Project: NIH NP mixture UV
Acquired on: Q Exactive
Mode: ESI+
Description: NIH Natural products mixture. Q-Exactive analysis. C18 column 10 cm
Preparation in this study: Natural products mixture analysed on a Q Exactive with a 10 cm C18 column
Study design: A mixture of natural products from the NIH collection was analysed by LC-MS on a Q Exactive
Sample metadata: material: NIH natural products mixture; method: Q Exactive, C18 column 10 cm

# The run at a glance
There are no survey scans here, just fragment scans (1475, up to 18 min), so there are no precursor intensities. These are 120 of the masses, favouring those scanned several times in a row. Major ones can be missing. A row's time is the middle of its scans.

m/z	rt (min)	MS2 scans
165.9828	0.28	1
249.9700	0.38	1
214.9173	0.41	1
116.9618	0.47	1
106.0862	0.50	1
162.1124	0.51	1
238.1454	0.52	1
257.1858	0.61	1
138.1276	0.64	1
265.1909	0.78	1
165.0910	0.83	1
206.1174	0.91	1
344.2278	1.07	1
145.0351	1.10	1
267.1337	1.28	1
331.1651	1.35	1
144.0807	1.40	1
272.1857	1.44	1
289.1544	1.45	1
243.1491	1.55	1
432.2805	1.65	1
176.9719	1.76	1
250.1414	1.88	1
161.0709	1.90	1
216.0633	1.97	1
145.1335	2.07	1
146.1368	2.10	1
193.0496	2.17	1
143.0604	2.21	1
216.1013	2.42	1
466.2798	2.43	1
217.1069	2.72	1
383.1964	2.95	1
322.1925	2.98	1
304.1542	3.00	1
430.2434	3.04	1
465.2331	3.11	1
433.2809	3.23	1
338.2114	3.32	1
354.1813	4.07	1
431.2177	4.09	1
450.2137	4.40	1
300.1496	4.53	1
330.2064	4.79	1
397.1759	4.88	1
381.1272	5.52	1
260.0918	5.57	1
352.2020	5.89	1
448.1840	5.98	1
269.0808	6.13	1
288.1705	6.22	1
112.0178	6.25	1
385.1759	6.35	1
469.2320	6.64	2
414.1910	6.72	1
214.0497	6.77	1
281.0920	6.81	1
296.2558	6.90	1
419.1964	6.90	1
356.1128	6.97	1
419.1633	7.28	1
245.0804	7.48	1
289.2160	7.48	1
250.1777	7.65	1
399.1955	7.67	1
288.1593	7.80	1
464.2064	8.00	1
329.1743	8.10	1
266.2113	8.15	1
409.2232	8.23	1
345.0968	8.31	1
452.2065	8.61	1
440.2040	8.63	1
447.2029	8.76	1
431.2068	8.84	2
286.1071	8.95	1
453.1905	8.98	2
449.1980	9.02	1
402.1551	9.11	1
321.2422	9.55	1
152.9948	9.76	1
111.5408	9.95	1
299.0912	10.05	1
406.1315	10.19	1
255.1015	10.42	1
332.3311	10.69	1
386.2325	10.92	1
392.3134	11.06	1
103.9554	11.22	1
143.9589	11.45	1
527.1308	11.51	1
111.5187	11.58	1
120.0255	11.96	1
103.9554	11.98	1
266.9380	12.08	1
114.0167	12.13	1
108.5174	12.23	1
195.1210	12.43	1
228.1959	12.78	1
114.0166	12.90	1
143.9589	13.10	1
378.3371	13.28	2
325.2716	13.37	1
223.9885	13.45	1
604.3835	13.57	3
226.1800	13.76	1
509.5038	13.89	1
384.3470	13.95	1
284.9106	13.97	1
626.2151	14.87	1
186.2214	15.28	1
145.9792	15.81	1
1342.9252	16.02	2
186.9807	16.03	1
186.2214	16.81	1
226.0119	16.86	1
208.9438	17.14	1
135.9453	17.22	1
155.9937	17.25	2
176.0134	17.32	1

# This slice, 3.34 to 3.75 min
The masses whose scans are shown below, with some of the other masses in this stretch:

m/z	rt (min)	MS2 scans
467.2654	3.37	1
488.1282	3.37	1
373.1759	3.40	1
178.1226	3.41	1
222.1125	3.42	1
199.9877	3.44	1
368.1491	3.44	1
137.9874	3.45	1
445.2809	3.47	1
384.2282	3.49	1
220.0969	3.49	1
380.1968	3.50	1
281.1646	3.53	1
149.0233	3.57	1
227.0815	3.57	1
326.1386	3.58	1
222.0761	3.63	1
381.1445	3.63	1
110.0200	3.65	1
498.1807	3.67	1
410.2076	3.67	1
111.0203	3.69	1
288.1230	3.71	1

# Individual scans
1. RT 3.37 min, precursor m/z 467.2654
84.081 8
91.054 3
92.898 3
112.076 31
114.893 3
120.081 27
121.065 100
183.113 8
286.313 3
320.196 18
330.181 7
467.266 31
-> C26H34N4O4, [M+H]+, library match (level 2). SMILES COc1ccc(CNC(=O)C(C)NC(=O)C2CCN(C(=O)C(N)Cc3ccccc3)CC2)cc1 Regioisomers cannot be ruled out by MS2. (Carboxylic acids and derivatives).
Peak formulas, by exact mass:
m/z 112.076 C6H10NO+
m/z 120.081 C8H10N+ phenylalanine immonium
m/z 121.065 C8H9O+ methoxybenzyl
m/z 183.113 C9H15N2O2+
m/z 320.196 C17H26N3O3+ (piece *N1CCC(C(=O)NC(C)C(=O)NCc2ccc(OC)cc2)CC1)
m/z 330.181 C18H24N3O3+ (piece *C(=O)C(C)NC(=O)C1CCN(C(=O)C(N)Cc2ccccc2)CC1)
m/z 467.266 C26H35N4O4+ precursor

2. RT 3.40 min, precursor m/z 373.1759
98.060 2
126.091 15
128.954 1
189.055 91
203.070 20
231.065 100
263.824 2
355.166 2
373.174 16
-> Level 3: C20H24N2O5 | [M+H]+ | 3-(7-hydroxy-4-methyl-2-oxo-2H-chromen-3-yl)-N-(3-(2-oxopyrrolidin-1-yl)propyl)propanamide or isomer | c1(CCC(=O)NCCCN2CCCC2=O)c(C)c2ccc(O)cc2oc1=O. Class: Phenylpropanoids and polyketides / Coumarins and derivatives.
Peak formulas, by exact mass:
m/z 98.060 C5H8NO+
m/z 126.091 C7H12NO+
m/z 189.055 C11H9O3+
m/z 203.070 C12H11O3+
m/z 231.065 C13H11O4+
m/z 373.174 C20H25N2O5+ precursor

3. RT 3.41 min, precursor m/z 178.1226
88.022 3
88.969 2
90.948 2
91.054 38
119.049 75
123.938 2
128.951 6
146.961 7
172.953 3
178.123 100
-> Composition C11H16NO+; not identified further. Estimated probability 1.00.
Peak formulas, by exact mass:
m/z 91.054 C7H7+ (loss of C4H9NO)
m/z 119.049 C8H7O+ (loss of C3H9N)
m/z 178.123 C11H16NO+ precursor

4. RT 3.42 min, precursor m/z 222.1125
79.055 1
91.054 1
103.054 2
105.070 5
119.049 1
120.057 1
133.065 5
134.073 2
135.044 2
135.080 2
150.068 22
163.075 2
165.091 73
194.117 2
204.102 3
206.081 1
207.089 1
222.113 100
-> Composition C12H16NO3+; not identified further. Estimated probability 1.00. Likely class: Isoquinolines and derivatives.
Peak formulas, by exact mass:
m/z 105.070 C8H9+
m/z 133.065 C9H9O+ (loss of C3H7NO2)
m/z 150.068 C9H10O2+•
m/z 165.091 C10H13O2+ (loss of C2H3NO)
m/z 222.113 C12H16NO3+ precursor

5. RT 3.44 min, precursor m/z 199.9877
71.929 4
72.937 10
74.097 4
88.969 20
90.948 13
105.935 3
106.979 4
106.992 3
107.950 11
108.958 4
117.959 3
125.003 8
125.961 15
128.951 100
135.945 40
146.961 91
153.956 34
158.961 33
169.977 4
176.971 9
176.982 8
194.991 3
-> Reads as inorganic or metal-containing ion. Estimated probability 0.80.

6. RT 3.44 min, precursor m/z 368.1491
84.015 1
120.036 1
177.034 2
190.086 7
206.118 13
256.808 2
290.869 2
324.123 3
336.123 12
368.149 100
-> Ion formula probably C21H22NO5+. Estimated probability 0.75.
Peak formulas, by exact mass:
m/z 190.086 C11H12NO2+
m/z 206.118 C12H16NO2+
m/z 324.123 C19H18NO4+ (loss of C2H4O)
m/z 336.123 C20H18NO4+ (loss of CH4O)
m/z 368.149 C21H22NO5+ precursor

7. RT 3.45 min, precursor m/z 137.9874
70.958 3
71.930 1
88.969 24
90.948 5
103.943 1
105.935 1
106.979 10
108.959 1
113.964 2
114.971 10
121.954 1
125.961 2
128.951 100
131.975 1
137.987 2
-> Reads as inorganic or metal-containing ion. Estimated probability 0.80.

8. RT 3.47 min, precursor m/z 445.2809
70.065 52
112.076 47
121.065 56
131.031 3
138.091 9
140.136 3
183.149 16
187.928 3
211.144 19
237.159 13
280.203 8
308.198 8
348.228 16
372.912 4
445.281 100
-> [M+H]+ of C24H36N4O4; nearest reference COc1ccccc1CNC(=O)C(NC(=O)C1CCN(C(=O)C2CCCN2)CC1)C(C)C, or a close isomer. (Organic acids and derivatives / Carboxylic acids and derivatives).
Peak formulas, by exact mass:
m/z 112.076 C6H10NO+
m/z 121.065 C8H9O+
m/z 138.091 C8H12NO+
m/z 183.149 C10H19N2O+
m/z 211.144 C11H19N2O2+
m/z 237.159 C13H21N2O2+
m/z 280.203 C15H26N3O2+
m/z 308.198 C16H26N3O3+
m/z 348.228 C19H30N3O3+ (loss of C5H7NO)
m/z 445.281 C24H37N4O4+ precursor

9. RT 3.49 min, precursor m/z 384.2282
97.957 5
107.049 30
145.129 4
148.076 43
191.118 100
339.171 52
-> Ranked ion formulas (unconfirmed): C22H30N3O3+, score 0.88. The first would be C22H29N3O3 as [M+H]+. Assuming C22H30N3O3+: fragment formulas: 339.171 C20H23N2O3+, 191.118 C11H15N2O+, 148.076 C9H10NO+, 107.049 C7H7O+. Mass differences fit C2H7N to 339.171.

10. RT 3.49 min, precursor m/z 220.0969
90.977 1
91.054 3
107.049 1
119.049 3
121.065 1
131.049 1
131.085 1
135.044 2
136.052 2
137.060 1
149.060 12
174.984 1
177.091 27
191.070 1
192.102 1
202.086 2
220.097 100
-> Composition C12H14NO3+; not identified further. Estimated probability 0.99.
Peak formulas, by exact mass:
m/z 91.054 C7H7+
m/z 119.049 C8H7O+
m/z 135.044 C8H7O2+ (loss of C4H7NO)
m/z 149.060 C9H9O2+ (loss of C3H5NO)
m/z 177.091 C11H13O2+ (loss of HNCO)
m/z 202.086 C12H12NO2+ (loss of H2O)
m/z 220.097 C12H14NO3+ precursor

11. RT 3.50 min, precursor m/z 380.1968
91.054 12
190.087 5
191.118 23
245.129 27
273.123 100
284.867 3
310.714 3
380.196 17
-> Likely O=C(CCC(=O)N1CC2CC(C1)c1cccc(=O)n1C2)NCc1ccccc1 (C22H25N3O3, [M+H]+). Estimated probability 0.85. Likely class: Lupin alkaloids.
Ranked candidates for C22H25N3O3 [M+H]+:
O=C(CCC(=O)N1CC2CC(C1)c1cccc(=O)n1C2)NCc1ccccc1 (0.85)
something else (0.15)
Peak formulas, by exact mass:
m/z 91.054 C7H7+ benzyl/tropylium
m/z 190.087 C11H12NO2+ (piece *C(=O)CCC(=O)NCc1ccccc1)
m/z 191.118 C11H15N2O+ (piece *N1CC2CC(C1)c1cccc(=O)n1C2)
m/z 245.129 C14H17N2O2+ (piece *CCC(=O)N1CC2CC(C1)c1cccc(=O)n1C2)
m/z 273.123 C15H17N2O3+ (piece *C(=O)CCC(=O)N1CC2CC(C1)c1cccc(=O)n1C2)
m/z 380.196 C22H26N3O3+ precursor

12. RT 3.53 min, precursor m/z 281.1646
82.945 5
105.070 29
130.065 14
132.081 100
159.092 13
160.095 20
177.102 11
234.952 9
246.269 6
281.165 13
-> [M+H]+ of C18H20N2O; best candidate, uncertain: CC(NC(=O)C1Cc2ccccc2CN1)c1ccccc1. Estimated probability 0.59.
Ranked candidates for C18H20N2O [M+H]+:
CC(NC(=O)C1Cc2ccccc2CN1)c1ccccc1 (0.59)
CC(NC1CCc2ccccc2NC1=O)c1ccccc1 (0.06)
Cc1ccc(CNC(=O)C2Cc3ccccc3CN2)cc1 (0.04)
O=C(NCCc1ccccc1)C1Cc2ccccc2CN1 (0.04)
Cc1cccc(CNC(=O)C2Cc3ccccc3CN2)c1 (0.04)
something else (0.23)
Peak formulas, by exact mass:
m/z 105.070 C8H9+
m/z 130.065 C9H8N+
m/z 132.081 C9H10N+
m/z 159.092 C10H11N2+
m/z 177.102 C10H13N2O+
m/z 281.165 C18H21N2O+ precursor

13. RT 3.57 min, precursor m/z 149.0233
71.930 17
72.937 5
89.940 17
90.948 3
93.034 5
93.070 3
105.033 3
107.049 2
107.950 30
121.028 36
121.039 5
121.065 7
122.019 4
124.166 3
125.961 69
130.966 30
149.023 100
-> Reads as inorganic or metal-containing ion. Estimated probability 0.80.

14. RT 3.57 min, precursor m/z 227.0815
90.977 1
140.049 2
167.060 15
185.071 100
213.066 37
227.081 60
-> [M+H]+ of C13H10N2O2; best candidate, uncertain: methyl 9H-pyrido[3,4-b]indole-3-carboxylate, COC(=O)c1cc2c(cn1)[nH]c1ccccc12. Estimated probability 0.63.
Ranked candidates for C13H10N2O2 [M+H]+:
methyl 9H-pyrido[3,4-b]indole-3-carboxylate, COC(=O)c1cc2c(cn1)[nH]c1ccccc12 (0.63)
COC(=O)c1nccc2c1[nH]c1ccccc12 (0.12)
something else (0.25)
Peak formulas, by exact mass:
m/z 167.060 C11H7N2+ (loss of C2H4O2)
m/z 185.071 C11H9N2O+ (loss of C2H2O)
m/z 213.066 C12H9N2O2+ (loss of CH2)
m/z 227.081 C13H11N2O2+ precursor

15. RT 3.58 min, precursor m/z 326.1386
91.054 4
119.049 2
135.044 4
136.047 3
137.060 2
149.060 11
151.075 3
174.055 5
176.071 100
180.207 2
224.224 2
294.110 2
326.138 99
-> [M+H]+ of C19H19NO4; a weak lead is Nandinine, COc1ccc2c(c1O)CN1CCc3cc4c(cc3C1C2)OCO4 or something close to it. Estimated probability 0.69. Likely class: Protoberberine alkaloids and derivatives.
Peak formulas, by exact mass:
m/z 149.060 C9H9O2+
m/z 174.055 C10H8NO2+
m/z 176.071 C10H10NO2+
m/z 326.138 C19H20NO4+ precursor

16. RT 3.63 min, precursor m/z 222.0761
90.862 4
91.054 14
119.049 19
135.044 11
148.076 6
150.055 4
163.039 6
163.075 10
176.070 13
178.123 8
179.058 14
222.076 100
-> Composition C11H12NO4+; not identified further. Estimated probability 0.98.
Peak formulas, by exact mass:
m/z 91.054 C7H7+
m/z 119.049 C8H7O+
m/z 135.044 C8H7O2+ (loss of C3H5NO2)
m/z 148.076 C9H10NO+ (loss of C2H2O3)
m/z 150.055 C8H8NO2+ (loss of C3H4O2)
m/z 163.039 C9H7O3+ (loss of C2H5NO)
m/z 163.075 C10H11O2+ (loss of CHNO2)
m/z 176.070 C10H10NO2+ (loss of CH2O2)
m/z 179.058 C9H9NO3+•
m/z 222.076 C11H12NO4+ precursor

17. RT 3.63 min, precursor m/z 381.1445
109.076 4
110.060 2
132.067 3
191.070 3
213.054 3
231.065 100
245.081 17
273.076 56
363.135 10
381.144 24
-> C21H21N2O5+; most likely C21H20N2O5 as [M+H]+. No structure assigned. Estimated probability 0.99. Likely class: Coumarins and derivatives.
Peak formulas, by exact mass:
m/z 231.065 C13H11O4+
m/z 245.081 C14H13O4+
m/z 273.076 C15H13O5+
m/z 363.135 C21H19N2O4+ (loss of H2O)
m/z 381.144 C21H21N2O5+ precursor

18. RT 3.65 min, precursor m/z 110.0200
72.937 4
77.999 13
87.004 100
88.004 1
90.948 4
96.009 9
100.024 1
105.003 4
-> Reads as inorganic or metal-containing ion. Estimated probability 0.92.

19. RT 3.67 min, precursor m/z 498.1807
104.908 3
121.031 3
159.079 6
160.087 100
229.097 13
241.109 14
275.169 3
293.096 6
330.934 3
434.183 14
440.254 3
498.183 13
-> C24H28N5O5S+; most likely C24H27N5O5S as [M+H]+. No structure assigned. Estimated probability 0.88. Likely class: Carboxylic acids and derivatives.
Ranked candidates for C24H27N5O5S [M+H]+:
CS(=O)CCC(NC(=O)N1CCn2c1nc1ccccc12)C(=O)NC(Cc1ccccc1)C(=O)O (in silico) (0.17)
something else (0.83)
Peak formulas, by exact mass:
m/z 160.087 C9H10N3+
m/z 241.109 C13H13N4O+
m/z 434.183 C23H24N5O4+ (loss of CH4OS)
m/z 498.183 C24H28N5O5S+ precursor

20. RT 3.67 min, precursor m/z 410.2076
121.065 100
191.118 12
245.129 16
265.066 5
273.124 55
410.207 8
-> [M+H]+ of C23H27N3O4: COc1ccccc1CNC(=O)CCC(=O)N1CC2CC(C1)c1cccc(=O)n1C2, or an isomer much like it. Estimated probability 1.00. Likely class: Lupin alkaloids.
Ranked candidates for C23H27N3O4 [M+H]+:
COc1ccccc1CNC(=O)CCC(=O)N1CC2CC(C1)c1cccc(=O)n1C2 (0.34)
something else (0.66)
Peak formulas, by exact mass:
m/z 121.065 C8H9O+
m/z 191.118 C11H15N2O+
m/z 245.129 C14H17N2O2+
m/z 273.124 C15H17N2O3+
m/z 410.207 C23H28N3O4+ precursor

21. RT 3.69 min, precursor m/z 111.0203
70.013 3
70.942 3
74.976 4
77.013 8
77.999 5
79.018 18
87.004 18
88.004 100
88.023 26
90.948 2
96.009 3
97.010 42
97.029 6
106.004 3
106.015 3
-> Not annotated.

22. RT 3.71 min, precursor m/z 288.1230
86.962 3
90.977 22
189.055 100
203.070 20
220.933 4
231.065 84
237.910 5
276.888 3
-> Composition C16H18NO4+; not identified further. Estimated probability 1.00. Likely class: Coumarins and derivatives.
Peak formulas, by exact mass:
m/z 189.055 C11H9O3+ (loss of C5H9NO)
m/z 203.070 C12H11O3+ (loss of C4H7NO)
m/z 231.065 C13H11O4+ (loss of C3H7N)

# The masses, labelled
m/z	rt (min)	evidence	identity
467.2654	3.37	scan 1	putatively COc1ccc(CNC(=O)C(C)NC(=O)C2CCN(C(=O)C(N)Cc3ccccc3)CC2)cc1, C26H34N4O4 [M+H]+
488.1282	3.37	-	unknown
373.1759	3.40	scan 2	tentatively 3-(7-hydroxy-4-methyl-2-oxo-2H-chromen-3-yl)-N-(3-(2-oxopyrrolidin-1-yl)propyl)propanamide or an isomer, C20H24N2O5 [M+H]+
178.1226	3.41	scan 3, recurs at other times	C11H16NO+ (perhaps background, or a peak's tail)
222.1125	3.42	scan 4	C12H16NO3+
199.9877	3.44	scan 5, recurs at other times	probably an inorganic or metal-containing ion (perhaps background, or a peak's tail)
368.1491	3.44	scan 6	tentatively C21H22NO5+
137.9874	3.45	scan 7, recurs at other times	probably an inorganic or metal-containing ion (perhaps background, or a peak's tail)
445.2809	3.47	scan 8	tentatively COc1ccccc1CNC(=O)C(NC(=O)C1CCN(C(=O)C2CCCN2)CC1)C(C)C or an isomer, C24H36N4O4 [M+H]+
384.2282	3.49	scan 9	unknown
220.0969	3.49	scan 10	C12H14NO3+
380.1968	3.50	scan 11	likely O=C(CCC(=O)N1CC2CC(C1)c1cccc(=O)n1C2)NCc1ccccc1, C22H25N3O3 [M+H]+
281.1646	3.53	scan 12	tentatively CC(NC(=O)C1Cc2ccccc2CN1)c1ccccc1, C18H20N2O [M+H]+
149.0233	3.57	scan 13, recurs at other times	probably an inorganic or metal-containing ion (perhaps background, or a peak's tail)
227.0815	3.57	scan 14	tentatively methyl 9H-pyrido[3,4-b]indole-3-carboxylate, C13H10N2O2 [M+H]+
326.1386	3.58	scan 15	tentatively Nandinine or an isomer, C19H19NO4 [M+H]+
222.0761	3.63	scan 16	C11H12NO4+
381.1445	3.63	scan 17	probably C21H20N2O5 [M+H]+
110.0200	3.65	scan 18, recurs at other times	probably an inorganic or metal-containing ion (perhaps background, or a peak's tail)
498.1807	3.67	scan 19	probably C24H27N5O5S [M+H]+
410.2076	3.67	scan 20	COc1ccccc1CNC(=O)CCC(=O)N1CC2CC(C1)c1cccc(=O)n1C2 or an isomer, C23H27N3O4 [M+H]+
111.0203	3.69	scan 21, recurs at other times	unknown (perhaps background, or a peak's tail)
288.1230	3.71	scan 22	C16H18NO4+